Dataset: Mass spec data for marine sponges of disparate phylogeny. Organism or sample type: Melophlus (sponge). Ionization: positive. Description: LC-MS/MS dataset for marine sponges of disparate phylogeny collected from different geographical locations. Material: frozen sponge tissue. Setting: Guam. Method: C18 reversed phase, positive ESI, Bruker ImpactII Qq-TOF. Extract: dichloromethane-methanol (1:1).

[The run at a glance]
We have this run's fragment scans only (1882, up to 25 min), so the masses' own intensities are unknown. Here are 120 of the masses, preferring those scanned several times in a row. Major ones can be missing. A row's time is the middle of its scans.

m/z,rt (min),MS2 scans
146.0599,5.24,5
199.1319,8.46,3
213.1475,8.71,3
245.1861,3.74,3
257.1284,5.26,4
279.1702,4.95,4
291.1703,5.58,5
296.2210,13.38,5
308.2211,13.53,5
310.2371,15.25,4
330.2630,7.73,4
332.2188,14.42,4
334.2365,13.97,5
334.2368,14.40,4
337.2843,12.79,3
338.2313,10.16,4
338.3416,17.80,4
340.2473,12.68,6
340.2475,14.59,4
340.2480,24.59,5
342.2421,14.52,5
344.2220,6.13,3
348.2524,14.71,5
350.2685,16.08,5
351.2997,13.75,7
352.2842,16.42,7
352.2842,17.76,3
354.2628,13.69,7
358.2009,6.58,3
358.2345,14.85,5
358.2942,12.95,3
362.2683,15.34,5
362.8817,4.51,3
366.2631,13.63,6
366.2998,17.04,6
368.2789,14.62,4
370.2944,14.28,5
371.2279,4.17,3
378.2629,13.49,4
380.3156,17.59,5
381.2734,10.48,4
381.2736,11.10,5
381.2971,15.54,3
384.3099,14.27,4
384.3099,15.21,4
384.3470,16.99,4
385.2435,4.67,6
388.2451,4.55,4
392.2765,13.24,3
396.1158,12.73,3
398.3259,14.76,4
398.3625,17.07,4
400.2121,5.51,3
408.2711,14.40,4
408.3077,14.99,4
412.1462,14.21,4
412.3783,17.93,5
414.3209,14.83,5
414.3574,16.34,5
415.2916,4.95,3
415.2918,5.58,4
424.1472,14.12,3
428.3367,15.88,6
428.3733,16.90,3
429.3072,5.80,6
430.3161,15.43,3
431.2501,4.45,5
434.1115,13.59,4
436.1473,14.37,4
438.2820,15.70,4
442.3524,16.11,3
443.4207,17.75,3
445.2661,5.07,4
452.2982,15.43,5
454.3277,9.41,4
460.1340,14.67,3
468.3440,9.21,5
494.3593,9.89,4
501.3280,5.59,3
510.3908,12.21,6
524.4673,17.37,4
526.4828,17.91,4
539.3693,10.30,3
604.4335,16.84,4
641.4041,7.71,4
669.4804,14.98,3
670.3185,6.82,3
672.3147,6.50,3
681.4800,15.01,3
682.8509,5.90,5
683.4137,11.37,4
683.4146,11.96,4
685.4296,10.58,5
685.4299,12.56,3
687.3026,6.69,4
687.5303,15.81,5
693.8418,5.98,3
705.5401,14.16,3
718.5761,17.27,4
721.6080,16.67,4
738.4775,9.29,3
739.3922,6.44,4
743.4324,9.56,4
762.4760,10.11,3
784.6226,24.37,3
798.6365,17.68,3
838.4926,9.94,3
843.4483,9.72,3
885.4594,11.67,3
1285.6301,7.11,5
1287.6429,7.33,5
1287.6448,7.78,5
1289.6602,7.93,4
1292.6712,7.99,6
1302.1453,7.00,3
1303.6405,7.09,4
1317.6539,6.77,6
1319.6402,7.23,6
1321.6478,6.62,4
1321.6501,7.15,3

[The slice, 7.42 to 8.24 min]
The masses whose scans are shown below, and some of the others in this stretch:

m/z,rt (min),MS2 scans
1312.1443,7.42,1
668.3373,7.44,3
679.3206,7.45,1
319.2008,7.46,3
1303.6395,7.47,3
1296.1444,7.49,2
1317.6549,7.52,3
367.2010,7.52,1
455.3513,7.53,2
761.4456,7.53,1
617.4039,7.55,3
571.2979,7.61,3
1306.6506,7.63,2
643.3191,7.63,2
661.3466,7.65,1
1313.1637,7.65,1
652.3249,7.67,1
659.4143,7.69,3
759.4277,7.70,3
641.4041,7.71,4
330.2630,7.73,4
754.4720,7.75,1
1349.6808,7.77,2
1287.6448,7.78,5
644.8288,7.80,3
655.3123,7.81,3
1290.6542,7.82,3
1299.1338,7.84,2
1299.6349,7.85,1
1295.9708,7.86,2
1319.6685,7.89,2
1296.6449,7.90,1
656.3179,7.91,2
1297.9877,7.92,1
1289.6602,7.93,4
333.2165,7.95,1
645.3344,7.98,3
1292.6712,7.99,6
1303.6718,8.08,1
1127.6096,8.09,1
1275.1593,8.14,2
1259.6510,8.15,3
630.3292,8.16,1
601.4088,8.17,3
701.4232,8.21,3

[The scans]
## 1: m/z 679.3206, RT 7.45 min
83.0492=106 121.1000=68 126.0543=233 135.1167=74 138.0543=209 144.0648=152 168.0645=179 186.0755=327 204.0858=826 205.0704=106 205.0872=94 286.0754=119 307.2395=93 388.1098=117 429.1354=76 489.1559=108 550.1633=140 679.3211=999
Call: By mass alone: 144.0648 C6H10NO3+, 135.1167 C10H15+.

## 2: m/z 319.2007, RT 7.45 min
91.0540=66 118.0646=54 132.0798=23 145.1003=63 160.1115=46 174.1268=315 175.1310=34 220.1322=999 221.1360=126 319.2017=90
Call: Best ion formula, uncertain: C18H27N2O3+. Confidence 0.54.
Peaks: 319.2017: C18H27N2O3+ precursor; 220.1322: C13H18NO2+; 174.1268: C12H16N+; 160.1115: C11H14N+; 145.1003: C11H13+; 118.0646: C8H8N+; 91.0540: C7H7+

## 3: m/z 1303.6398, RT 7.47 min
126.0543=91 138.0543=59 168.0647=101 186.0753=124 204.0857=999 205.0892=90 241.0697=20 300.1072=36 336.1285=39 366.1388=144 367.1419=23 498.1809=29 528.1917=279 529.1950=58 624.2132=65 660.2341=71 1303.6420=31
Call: Tentatively Sarasinoside M, CC(=O)NC1C(OC2COC(OC3CCC4(C)C5=CCC6(C)C(=C(CCC4C3(C)C)O5)CCC6C(C)CC(=O)C=C(C)C)C(OC3OC(COC4OC(CO)C(O)C(O)C4OC4OC(CO)C(O)C(O)C4O)C(O)C(O)C3NC(C)=O)C2O)OC(CO)C(O)C1O or a related isomer (C62H98N2O27, [M+H]+). Confidence 0.52.
Candidates, with the chance of each: Sarasinoside M, CC(=O)NC1C(OC2COC(OC3CCC4(C)C5=CCC6(C)C(=C(CCC4C3(C)C)O5)CCC6C(C)CC(=O)C=C(C)C)C(OC3OC(COC4OC(CO)C(O)C(O)C4OC4OC(CO)C(O)C(O)C4O)C(O)C(O)C3NC(C)=O)C2O)OC(CO)C(O)C1O as [M+H]+, p=0.07; Sarasinoside H1/I1/O/P/Q/R, CC(=O)NC1C(OC2COC(OC3CCC4(C)C(CCC5=C6C(O)CC(C(C)CC(=O)C=C(C)C)C6(C)CCC54O)C3(C)C)C(OC3OC(COC4OC(CO)C(O)C(O)C4OC4OC(CO)C(O)C(O)C4O)C(O)C(O)C3NC(C)=O)C2O)OC(CO)C(O)C1O as [M+H-H2O]+, p=0.05; not listed, p=0.88
Peaks: 1303.6420: C62H99N2O27+ precursor; 366.1388: C14H24NO10+; 204.0857: C8H14NO5+; 186.0753: C8H12NO4+; 168.0647: C8H10NO3+; 138.0543: C7H8NO2+; 126.0543: C6H8NO2+

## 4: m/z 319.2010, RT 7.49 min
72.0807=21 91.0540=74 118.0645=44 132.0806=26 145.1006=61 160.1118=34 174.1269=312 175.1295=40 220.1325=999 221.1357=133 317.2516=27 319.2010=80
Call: Best ion formula, uncertain: C18H27N2O3+. Confidence 0.54.
Peaks: 319.2010: C18H27N2O3+ precursor; 220.1325: C13H18NO2+; 174.1269: C12H16N+; 145.1006: C11H13+; 118.0645: C8H8N+; 91.0540: C7H7+

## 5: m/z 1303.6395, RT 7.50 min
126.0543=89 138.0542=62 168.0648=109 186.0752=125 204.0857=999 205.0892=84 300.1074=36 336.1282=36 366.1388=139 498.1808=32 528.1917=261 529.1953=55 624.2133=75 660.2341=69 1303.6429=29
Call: Tentatively Sarasinoside M, CC(=O)NC1C(OC2COC(OC3CCC4(C)C5=CCC6(C)C(=C(CCC4C3(C)C)O5)CCC6C(C)CC(=O)C=C(C)C)C(OC3OC(COC4OC(CO)C(O)C(O)C4OC4OC(CO)C(O)C(O)C4O)C(O)C(O)C3NC(C)=O)C2O)OC(CO)C(O)C1O or a related isomer (C62H98N2O27, [M+H]+). Confidence 0.52.
Candidates, with the chance of each: Sarasinoside M, CC(=O)NC1C(OC2COC(OC3CCC4(C)C5=CCC6(C)C(=C(CCC4C3(C)C)O5)CCC6C(C)CC(=O)C=C(C)C)C(OC3OC(COC4OC(CO)C(O)C(O)C4OC4OC(CO)C(O)C(O)C4O)C(O)C(O)C3NC(C)=O)C2O)OC(CO)C(O)C1O as [M+H]+, p=0.07; Sarasinoside H1/I1/O/P/Q/R, CC(=O)NC1C(OC2COC(OC3CCC4(C)C(CCC5=C6C(O)CC(C(C)CC(=O)C=C(C)C)C6(C)CCC54O)C3(C)C)C(OC3OC(COC4OC(CO)C(O)C(O)C4OC4OC(CO)C(O)C(O)C4O)C(O)C(O)C3NC(C)=O)C2O)OC(CO)C(O)C1O as [M+H-H2O]+, p=0.05; not listed, p=0.88
Peaks: 1303.6429: C62H99N2O27+ precursor; 366.1388: C14H24NO10+; 204.0857: C8H14NO5+; 186.0752: C8H12NO4+; 168.0648: C8H10NO3+; 138.0542: C7H8NO2+; 126.0543: C6H8NO2+

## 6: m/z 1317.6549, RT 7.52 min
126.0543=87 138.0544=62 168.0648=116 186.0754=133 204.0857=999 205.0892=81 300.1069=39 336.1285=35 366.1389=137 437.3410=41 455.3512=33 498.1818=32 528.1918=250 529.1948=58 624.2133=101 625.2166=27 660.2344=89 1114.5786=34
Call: [M+H-H2O]+ of C63H102N2O28; probably Sarasinoside H2/I2, COC1CC(C(C)CC(=O)C=C(C)C)C2(C)CCC3(O)C(=C12)CCC1C(C)(C)C(OC2OCC(OC4OC(CO)C(O)C(O)C4NC(C)=O)C(O)C2OC2OC(COC4OC(CO)C(O)C(O)C4OC4OC(CO)C(O)C(O)C4O)C(O)C(O)C2NC(C)=O)CCC13C or a near isomer. Confidence 0.78. Likely class: Steroids and steroid derivatives.
Candidates for C63H102N2O28 [M+H-H2O]+, with the chance of each: Sarasinoside H2/I2, COC1CC(C(C)CC(=O)C=C(C)C)C2(C)CCC3(O)C(=C12)CCC1C(C)(C)C(OC2OCC(OC4OC(CO)C(O)C(O)C4NC(C)=O)C(O)C2OC2OC(COC4OC(CO)C(O)C(O)C4OC4OC(CO)C(O)C(O)C4O)C(O)C(O)C2NC(C)=O)CCC13C, p=0.11; not listed, p=0.89
Peaks: 437.3410: C30H45O2+; 366.1389: C14H24NO10+; 204.0857: C8H14NO5+; 186.0754: C8H12NO4+; 168.0648: C8H10NO3+; 138.0544: C7H8NO2+; 126.0543: C6H8NO2+

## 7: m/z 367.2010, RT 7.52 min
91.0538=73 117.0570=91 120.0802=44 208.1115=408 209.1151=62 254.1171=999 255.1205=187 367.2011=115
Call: Best ion formula, uncertain: C22H27N2O3+. Confidence 0.83.
Peaks: 367.2011: C22H27N2O3+ precursor; 254.1171: C16H16NO2+; 208.1115: C15H14N+; 120.0802: C8H10N+; 91.0538: C7H7+

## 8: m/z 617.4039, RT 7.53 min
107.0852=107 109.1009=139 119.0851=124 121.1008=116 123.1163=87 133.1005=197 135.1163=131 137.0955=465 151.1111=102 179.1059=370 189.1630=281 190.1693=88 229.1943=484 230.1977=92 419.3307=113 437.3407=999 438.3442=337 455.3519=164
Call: Best ion formula, uncertain: C36H57O8+. Confidence 0.81.
Peaks: 455.3519: C30H47O3+; 437.3407: C30H45O2+; 419.3307: C30H43O+; 229.1943: C17H25+; 189.1630: C14H21+; 179.1059: C11H15O2+; 151.1111: C10H15O+; 137.0955: C9H13O+; 135.1163: C10H15+; 133.1005: C10H13+; 123.1163: C9H15+; 121.1008: C9H13+; 119.0851: C9H11+; 109.1009: C8H13+; 107.0852: C8H11+

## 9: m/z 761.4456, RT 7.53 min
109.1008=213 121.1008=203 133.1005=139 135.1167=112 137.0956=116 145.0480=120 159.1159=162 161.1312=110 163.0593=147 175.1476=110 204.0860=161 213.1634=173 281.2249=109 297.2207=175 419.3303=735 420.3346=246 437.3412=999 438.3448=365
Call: Best ion formula, uncertain: C42H65O12+. Confidence 0.79.
Peaks: 437.3412: C30H45O2+; 419.3303: C30H43O+; 297.2207: C21H29O+; 281.2249: C21H29+; 213.1634: C16H21+; 175.1476: C13H19+; 163.0593: C6H11O5+; 161.1312: C12H17+; 159.1159: C12H15+; 137.0956: C9H13O+; 135.1167: C10H15+; 133.1005: C10H13+; 121.1008: C9H13+; 109.1008: C8H13+

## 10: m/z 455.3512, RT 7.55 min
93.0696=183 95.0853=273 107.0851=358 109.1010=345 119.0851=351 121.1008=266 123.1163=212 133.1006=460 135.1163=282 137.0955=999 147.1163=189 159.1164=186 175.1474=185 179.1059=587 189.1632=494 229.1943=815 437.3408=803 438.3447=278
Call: Ion formula C30H47O3+; adduct and structure open. Confidence 1.00. Likely class: Prenol lipids.
Peaks: 437.3408: C30H45O2+; 229.1943: C17H25+; 189.1632: C14H21+; 179.1059: C11H15O2+; 175.1474: C13H19+; 159.1164: C12H15+; 147.1163: C11H15+; 137.0955: C9H13O+; 135.1163: C10H15+; 133.1006: C10H13+; 123.1163: C9H15+; 121.1008: C9H13+; 119.0851: C9H11+; 109.1010: C8H13+; 107.0851: C8H11+; 95.0853: C7H11+; 93.0696: C7H9+

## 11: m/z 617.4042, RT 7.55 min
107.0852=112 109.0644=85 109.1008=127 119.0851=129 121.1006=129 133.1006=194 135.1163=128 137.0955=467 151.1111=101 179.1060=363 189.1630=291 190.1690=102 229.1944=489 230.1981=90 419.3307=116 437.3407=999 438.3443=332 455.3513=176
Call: Best ion formula, uncertain: C36H57O8+. Confidence 0.81.
Peaks: 455.3513: C30H47O3+; 437.3407: C30H45O2+; 419.3307: C30H43O+; 229.1944: C17H25+; 189.1630: C14H21+; 179.1060: C11H15O2+; 151.1111: C10H15O+; 137.0955: C9H13O+; 135.1163: C10H15+; 133.1006: C10H13+; 121.1006: C9H13+; 119.0851: C9H11+; 109.1008: C8H13+; 109.0644: C7H9O+; 107.0852: C8H11+

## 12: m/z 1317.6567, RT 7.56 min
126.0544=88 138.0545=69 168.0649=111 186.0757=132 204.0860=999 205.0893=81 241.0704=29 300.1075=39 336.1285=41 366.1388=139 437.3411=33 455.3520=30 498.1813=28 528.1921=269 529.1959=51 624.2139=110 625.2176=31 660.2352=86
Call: [M+H-H2O]+ of C63H102N2O28; probably Sarasinoside H2/I2, COC1CC(C(C)CC(=O)C=C(C)C)C2(C)CCC3(O)C(=C12)CCC1C(C)(C)C(OC2OCC(OC4OC(CO)C(O)C(O)C4NC(C)=O)C(O)C2OC2OC(COC4OC(CO)C(O)C(O)C4OC4OC(CO)C(O)C(O)C4O)C(O)C(O)C2NC(C)=O)CCC13C or a near isomer. Confidence 0.78. Likely class: Steroids and steroid derivatives.
Candidates for C63H102N2O28 [M+H-H2O]+, with the chance of each: Sarasinoside H2/I2, COC1CC(C(C)CC(=O)C=C(C)C)C2(C)CCC3(O)C(=C12)CCC1C(C)(C)C(OC2OCC(OC4OC(CO)C(O)C(O)C4NC(C)=O)C(O)C2OC2OC(COC4OC(CO)C(O)C(O)C4OC4OC(CO)C(O)C(O)C4O)C(O)C(O)C2NC(C)=O)CCC13C, p=0.11; not listed, p=0.89
Peaks: 366.1388: C14H24NO10+; 336.1285: C13H22NO9+; 204.0860: C8H14NO5+; 186.0757: C8H12NO4+; 168.0649: C8H10NO3+; 138.0545: C7H8NO2+; 126.0544: C6H8NO2+

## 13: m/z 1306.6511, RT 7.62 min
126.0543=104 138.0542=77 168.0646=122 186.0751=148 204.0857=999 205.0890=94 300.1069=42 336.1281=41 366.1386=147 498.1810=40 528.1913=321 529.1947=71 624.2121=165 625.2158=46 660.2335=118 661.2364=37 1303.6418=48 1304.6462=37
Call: Likely formula C61H96N2O27 ([M+NH4]+, ion C61H100N3O27+). Confidence 0.74.
Peaks: 366.1386: C14H24NO10+; 336.1281: C13H22NO9+; 300.1069: C13H18NO7+; 204.0857: C8H14NO5+; 186.0751: C8H12NO4+; 168.0646: C8H10NO3+; 138.0542: C7H8NO2+; 126.0543: C6H8NO2+

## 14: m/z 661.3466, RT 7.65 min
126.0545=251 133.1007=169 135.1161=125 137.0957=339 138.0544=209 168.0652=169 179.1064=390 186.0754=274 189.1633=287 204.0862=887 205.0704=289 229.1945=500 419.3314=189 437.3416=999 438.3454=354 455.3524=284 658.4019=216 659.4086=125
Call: By mass alone: 135.1161 C10H15+, 133.1007 C10H13+.

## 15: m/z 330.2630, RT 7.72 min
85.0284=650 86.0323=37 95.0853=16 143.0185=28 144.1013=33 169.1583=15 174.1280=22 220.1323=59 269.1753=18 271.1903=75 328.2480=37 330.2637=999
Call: [M+H]+ of CAR 11:0, C18H35NO4 (rule-based lipid annotation).
Peaks: 330.2637: C18H36NO4+ precursor; 271.1903: C15H27O4+; 144.1013: C7H14NO2+; 85.0284: C4H5O2+

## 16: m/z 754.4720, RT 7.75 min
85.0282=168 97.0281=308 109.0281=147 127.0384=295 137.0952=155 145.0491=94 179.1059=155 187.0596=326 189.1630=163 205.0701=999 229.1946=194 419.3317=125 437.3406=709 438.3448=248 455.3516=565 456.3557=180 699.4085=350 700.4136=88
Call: Likely formula C40H64O12 ([M+NH4]+, ion C40H68NO12+). Confidence 0.98.
Peaks: 455.3516: C30H47O3+; 437.3406: C30H45O2+; 229.1946: C17H25+; 205.0701: C8H13O6+; 189.1630: C14H21+; 187.0596: C8H11O5+; 179.1059: C11H15O2+; 145.0491: C6H9O4+; 137.0952: C9H13O+; 127.0384: C6H7O3+; 109.0281: C6H5O2+; 97.0281: C5H5O2+; 85.0282: C4H5O2+

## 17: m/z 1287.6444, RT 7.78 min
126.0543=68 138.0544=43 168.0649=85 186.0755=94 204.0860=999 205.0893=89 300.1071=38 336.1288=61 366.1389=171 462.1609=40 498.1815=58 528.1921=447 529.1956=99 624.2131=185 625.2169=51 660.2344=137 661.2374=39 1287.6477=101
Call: Likely formula C62H98N2O26 ([M+H]+, ion C62H99N2O26+). Confidence 0.98. Likely class: Steroids and steroid derivatives.
Peaks: 1287.6477: C62H99N2O26+ precursor; 366.1389: C14H24NO10+; 336.1288: C13H22NO9+; 204.0860: C8H14NO5+; 186.0755: C8H12NO4+; 168.0649: C8H10NO3+; 138.0544: C7H8NO2+; 126.0543: C6H8NO2+

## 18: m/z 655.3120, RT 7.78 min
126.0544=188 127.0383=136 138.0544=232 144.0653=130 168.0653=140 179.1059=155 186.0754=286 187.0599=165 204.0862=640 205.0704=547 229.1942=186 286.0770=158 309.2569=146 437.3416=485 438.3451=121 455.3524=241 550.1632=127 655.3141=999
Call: By mass alone: 144.0653 C6H10NO3+.

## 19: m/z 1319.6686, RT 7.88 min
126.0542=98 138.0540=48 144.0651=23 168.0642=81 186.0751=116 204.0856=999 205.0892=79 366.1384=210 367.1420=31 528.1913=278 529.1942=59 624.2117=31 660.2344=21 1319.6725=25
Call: Ion formula C63H103N2O27+; adduct and structure open. This scan alone may not settle the call. Confidence 0.98.
Peaks: 1319.6725: C63H103N2O27+ precursor; 366.1384: C14H24NO10+; 204.0856: C8H14NO5+; 186.0751: C8H12NO4+; 168.0642: C8H10NO3+; 138.0540: C7H8NO2+; 126.0542: C6H8NO2+

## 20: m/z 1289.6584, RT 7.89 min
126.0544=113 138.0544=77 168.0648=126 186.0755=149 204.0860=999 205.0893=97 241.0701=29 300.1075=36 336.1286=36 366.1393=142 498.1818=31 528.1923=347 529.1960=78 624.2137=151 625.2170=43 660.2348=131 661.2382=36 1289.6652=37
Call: [M+H]+, C62H100N2O26, CC(=O)NC1C(OC2COC(OC3CCC4(C)C5=C(CCC4C3(C)C)C3CCC(C(C)CC(=O)C=C(C)C)C3(C)CC5)C(OC3OC(COC4OC(CO)C(O)C(O)C4OC4OC(CO)C(O)C(O)C4O)C(O)C(O)C3NC(C)=O)C2O)OC(CO)C(O)C1O, Sarasinoside A1 [level 2] A positional isomer or stereoisomer could give the same spectrum. (Prenol lipids).
Peaks: 1289.6652: C62H101N2O26+ precursor; 366.1393: C14H24NO10+; 336.1286: C13H22NO9+; 300.1075: C13H18NO7+; 241.0701: C11H13O6+; 204.0860: C8H14NO5+; 186.0755: C8H12NO4+; 168.0648: C8H10NO3+; 138.0544: C7H8NO2+; 126.0544: C6H8NO2+

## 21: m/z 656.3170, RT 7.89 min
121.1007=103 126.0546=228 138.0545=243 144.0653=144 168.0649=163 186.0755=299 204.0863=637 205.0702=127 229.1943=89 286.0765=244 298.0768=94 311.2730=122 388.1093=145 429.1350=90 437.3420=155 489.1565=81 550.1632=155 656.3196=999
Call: By mass alone: 144.0653 C6H10NO3+, 121.1007 C9H13+.

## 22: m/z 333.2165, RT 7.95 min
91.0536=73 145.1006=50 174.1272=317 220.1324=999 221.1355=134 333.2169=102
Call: Candidate ion formulas, none certain: C19H29N2O3+, score 0.66. The first would be C19H28N2O3 as [M+H]+. If C19H29N2O3+: assigned ions: 220.1324 C13H18NO2+, 174.1272 C12H16N+, 145.1006 C11H13+, 91.0536 C7H7+.

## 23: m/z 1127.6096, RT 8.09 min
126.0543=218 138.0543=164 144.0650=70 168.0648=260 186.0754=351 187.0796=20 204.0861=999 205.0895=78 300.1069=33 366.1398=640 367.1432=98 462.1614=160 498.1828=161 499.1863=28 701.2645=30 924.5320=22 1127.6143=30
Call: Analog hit: Sarasinoside C1 | CC(=O)NC1C(OC2C(OC3CCC4(C)C5=C(CCC4C3(C)C)C3CCC(C(C)CC(=O)C=C(C)C)C3(C)CC5)OCC(OC3OC(CO)C(O)C(O)C3[NH2+]C(C)=O)C2O)OC(COC2OCC(O)C(O)C2O)C(O)C1O | [M]+ | delta +30.0106 | +CH2O. That gives C56H91N2O21+.
Peaks: 1127.6143: C56H91N2O21+ precursor; 924.5320: C48H78NO16+; 462.1614: C19H28NO12+; 366.1398: C14H24NO10+; 300.1069: C13H18NO7+; 204.0861: C8H14NO5+; 186.0754: C8H12NO4+; 168.0648: C8H10NO3+; 144.0650: C6H10NO3+; 138.0543: C7H8NO2+; 126.0543: C6H8NO2+

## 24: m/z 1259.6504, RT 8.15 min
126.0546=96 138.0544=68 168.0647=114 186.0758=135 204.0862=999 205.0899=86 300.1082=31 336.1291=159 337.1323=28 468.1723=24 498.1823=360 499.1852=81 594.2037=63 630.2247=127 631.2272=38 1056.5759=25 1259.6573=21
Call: Level 2: Sarasinoside B1 | C61H98N2O25 | [M+H]+ | CC(=O)NC1C(OC2COC(OC3CCC4(C)C5=C(CCC4C3(C)C)C3CCC(C(C)CC(=O)C=C(C)C)C3(C)CC5)C(OC3OC(COC4OCC(O)C(O)C4OC4OC(CO)C(O)C(O)C4O)C(O)C(O)C3NC(C)=O)C2O)OC(CO)C(O)C1O No standard was run, so an isomer is possible. (Organic oxygen compounds / Organooxygen compounds).
Peaks: 1259.6573: C61H99N2O25+ precursor; 336.1291: C13H22NO9+; 300.1082: C13H18NO7+; 204.0862: C8H14NO5+; 186.0758: C8H12NO4+; 168.0647: C8H10NO3+; 138.0544: C7H8NO2+; 126.0546: C6H8NO2+

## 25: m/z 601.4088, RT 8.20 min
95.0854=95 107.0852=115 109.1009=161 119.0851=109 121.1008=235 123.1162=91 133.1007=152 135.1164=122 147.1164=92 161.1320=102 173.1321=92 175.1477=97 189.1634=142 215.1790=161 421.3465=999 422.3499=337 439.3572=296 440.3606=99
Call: Ion formula C36H57O7+; adduct and structure open. Confidence 0.99.
Peaks: 439.3572: C30H47O2+; 421.3465: C30H45O+; 215.1790: C16H23+; 189.1634: C14H21+; 175.1477: C13H19+; 173.1321: C13H17+; 161.1320: C12H17+; 147.1164: C11H15+; 135.1164: C10H15+; 133.1007: C10H13+; 123.1162: C9H15+; 121.1008: C9H13+; 119.0851: C9H11+; 109.1009: C8H13+; 107.0852: C8H11+; 95.0854: C7H11+

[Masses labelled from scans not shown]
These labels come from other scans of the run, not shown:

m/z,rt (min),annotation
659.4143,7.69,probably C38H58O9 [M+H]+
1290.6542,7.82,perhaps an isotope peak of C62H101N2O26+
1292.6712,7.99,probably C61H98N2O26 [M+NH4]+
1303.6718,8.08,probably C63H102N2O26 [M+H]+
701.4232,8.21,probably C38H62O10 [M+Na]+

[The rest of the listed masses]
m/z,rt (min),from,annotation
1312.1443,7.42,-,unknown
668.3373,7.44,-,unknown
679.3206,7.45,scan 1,unknown
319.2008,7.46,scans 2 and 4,tentatively C18H27N2O3+
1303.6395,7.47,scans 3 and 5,"tentatively Sarasinoside M or an isomer, C62H98N2O27 [M+H]+"
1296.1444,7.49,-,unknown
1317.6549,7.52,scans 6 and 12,"likely Sarasinoside H2/I2 or an isomer, C63H102N2O28 [M+H-H2O]+"
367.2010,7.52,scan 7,tentatively C22H27N2O3+
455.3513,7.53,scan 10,C30H47O3+
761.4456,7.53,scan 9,tentatively C42H65O12+
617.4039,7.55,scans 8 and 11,tentatively C36H57O8+
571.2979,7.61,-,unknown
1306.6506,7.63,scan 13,probably C61H96N2O27 [M+NH4]+
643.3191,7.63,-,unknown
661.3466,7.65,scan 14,unknown
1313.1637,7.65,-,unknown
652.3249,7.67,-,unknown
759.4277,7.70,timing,probably [M+Na]+ of the molecule that gives 754.4720 (C40H64O12)
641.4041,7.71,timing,probably [M+H-H2O]+ of the molecule that gives 659.4143 (C38H58O9)
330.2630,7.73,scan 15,"CAR 11:0, C18H35NO4 [M+H]+"
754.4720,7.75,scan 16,probably C40H64O12 [M+NH4]+
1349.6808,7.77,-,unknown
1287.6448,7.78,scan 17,probably C62H98N2O26 [M+H]+
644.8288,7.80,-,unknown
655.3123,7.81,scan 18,unknown
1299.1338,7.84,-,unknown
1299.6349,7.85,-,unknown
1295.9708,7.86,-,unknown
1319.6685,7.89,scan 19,probably C63H103N2O27+
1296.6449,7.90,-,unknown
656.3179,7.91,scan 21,unknown
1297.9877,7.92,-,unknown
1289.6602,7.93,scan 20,"putatively Sarasinoside A1 or an isomer, C62H100N2O26 [M+H]+"
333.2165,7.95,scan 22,unknown
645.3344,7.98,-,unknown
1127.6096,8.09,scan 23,C56H91N2O21+
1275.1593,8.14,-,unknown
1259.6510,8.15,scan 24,"putatively Sarasinoside B1 or an isomer, C61H98N2O25 [M+H]+"
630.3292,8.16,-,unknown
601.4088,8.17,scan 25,C36H57O7+

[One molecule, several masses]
- At 7.69 min, 2 masses probably come from one molecule, C38H58O9: 659.4143 [M+H]+ and 641.4041 [M+H-H2O]+.
- At 7.75 min, 2 masses probably come from one molecule, C40H64O12: 754.4720 [M+NH4]+ and 759.4277 [M+Na]+.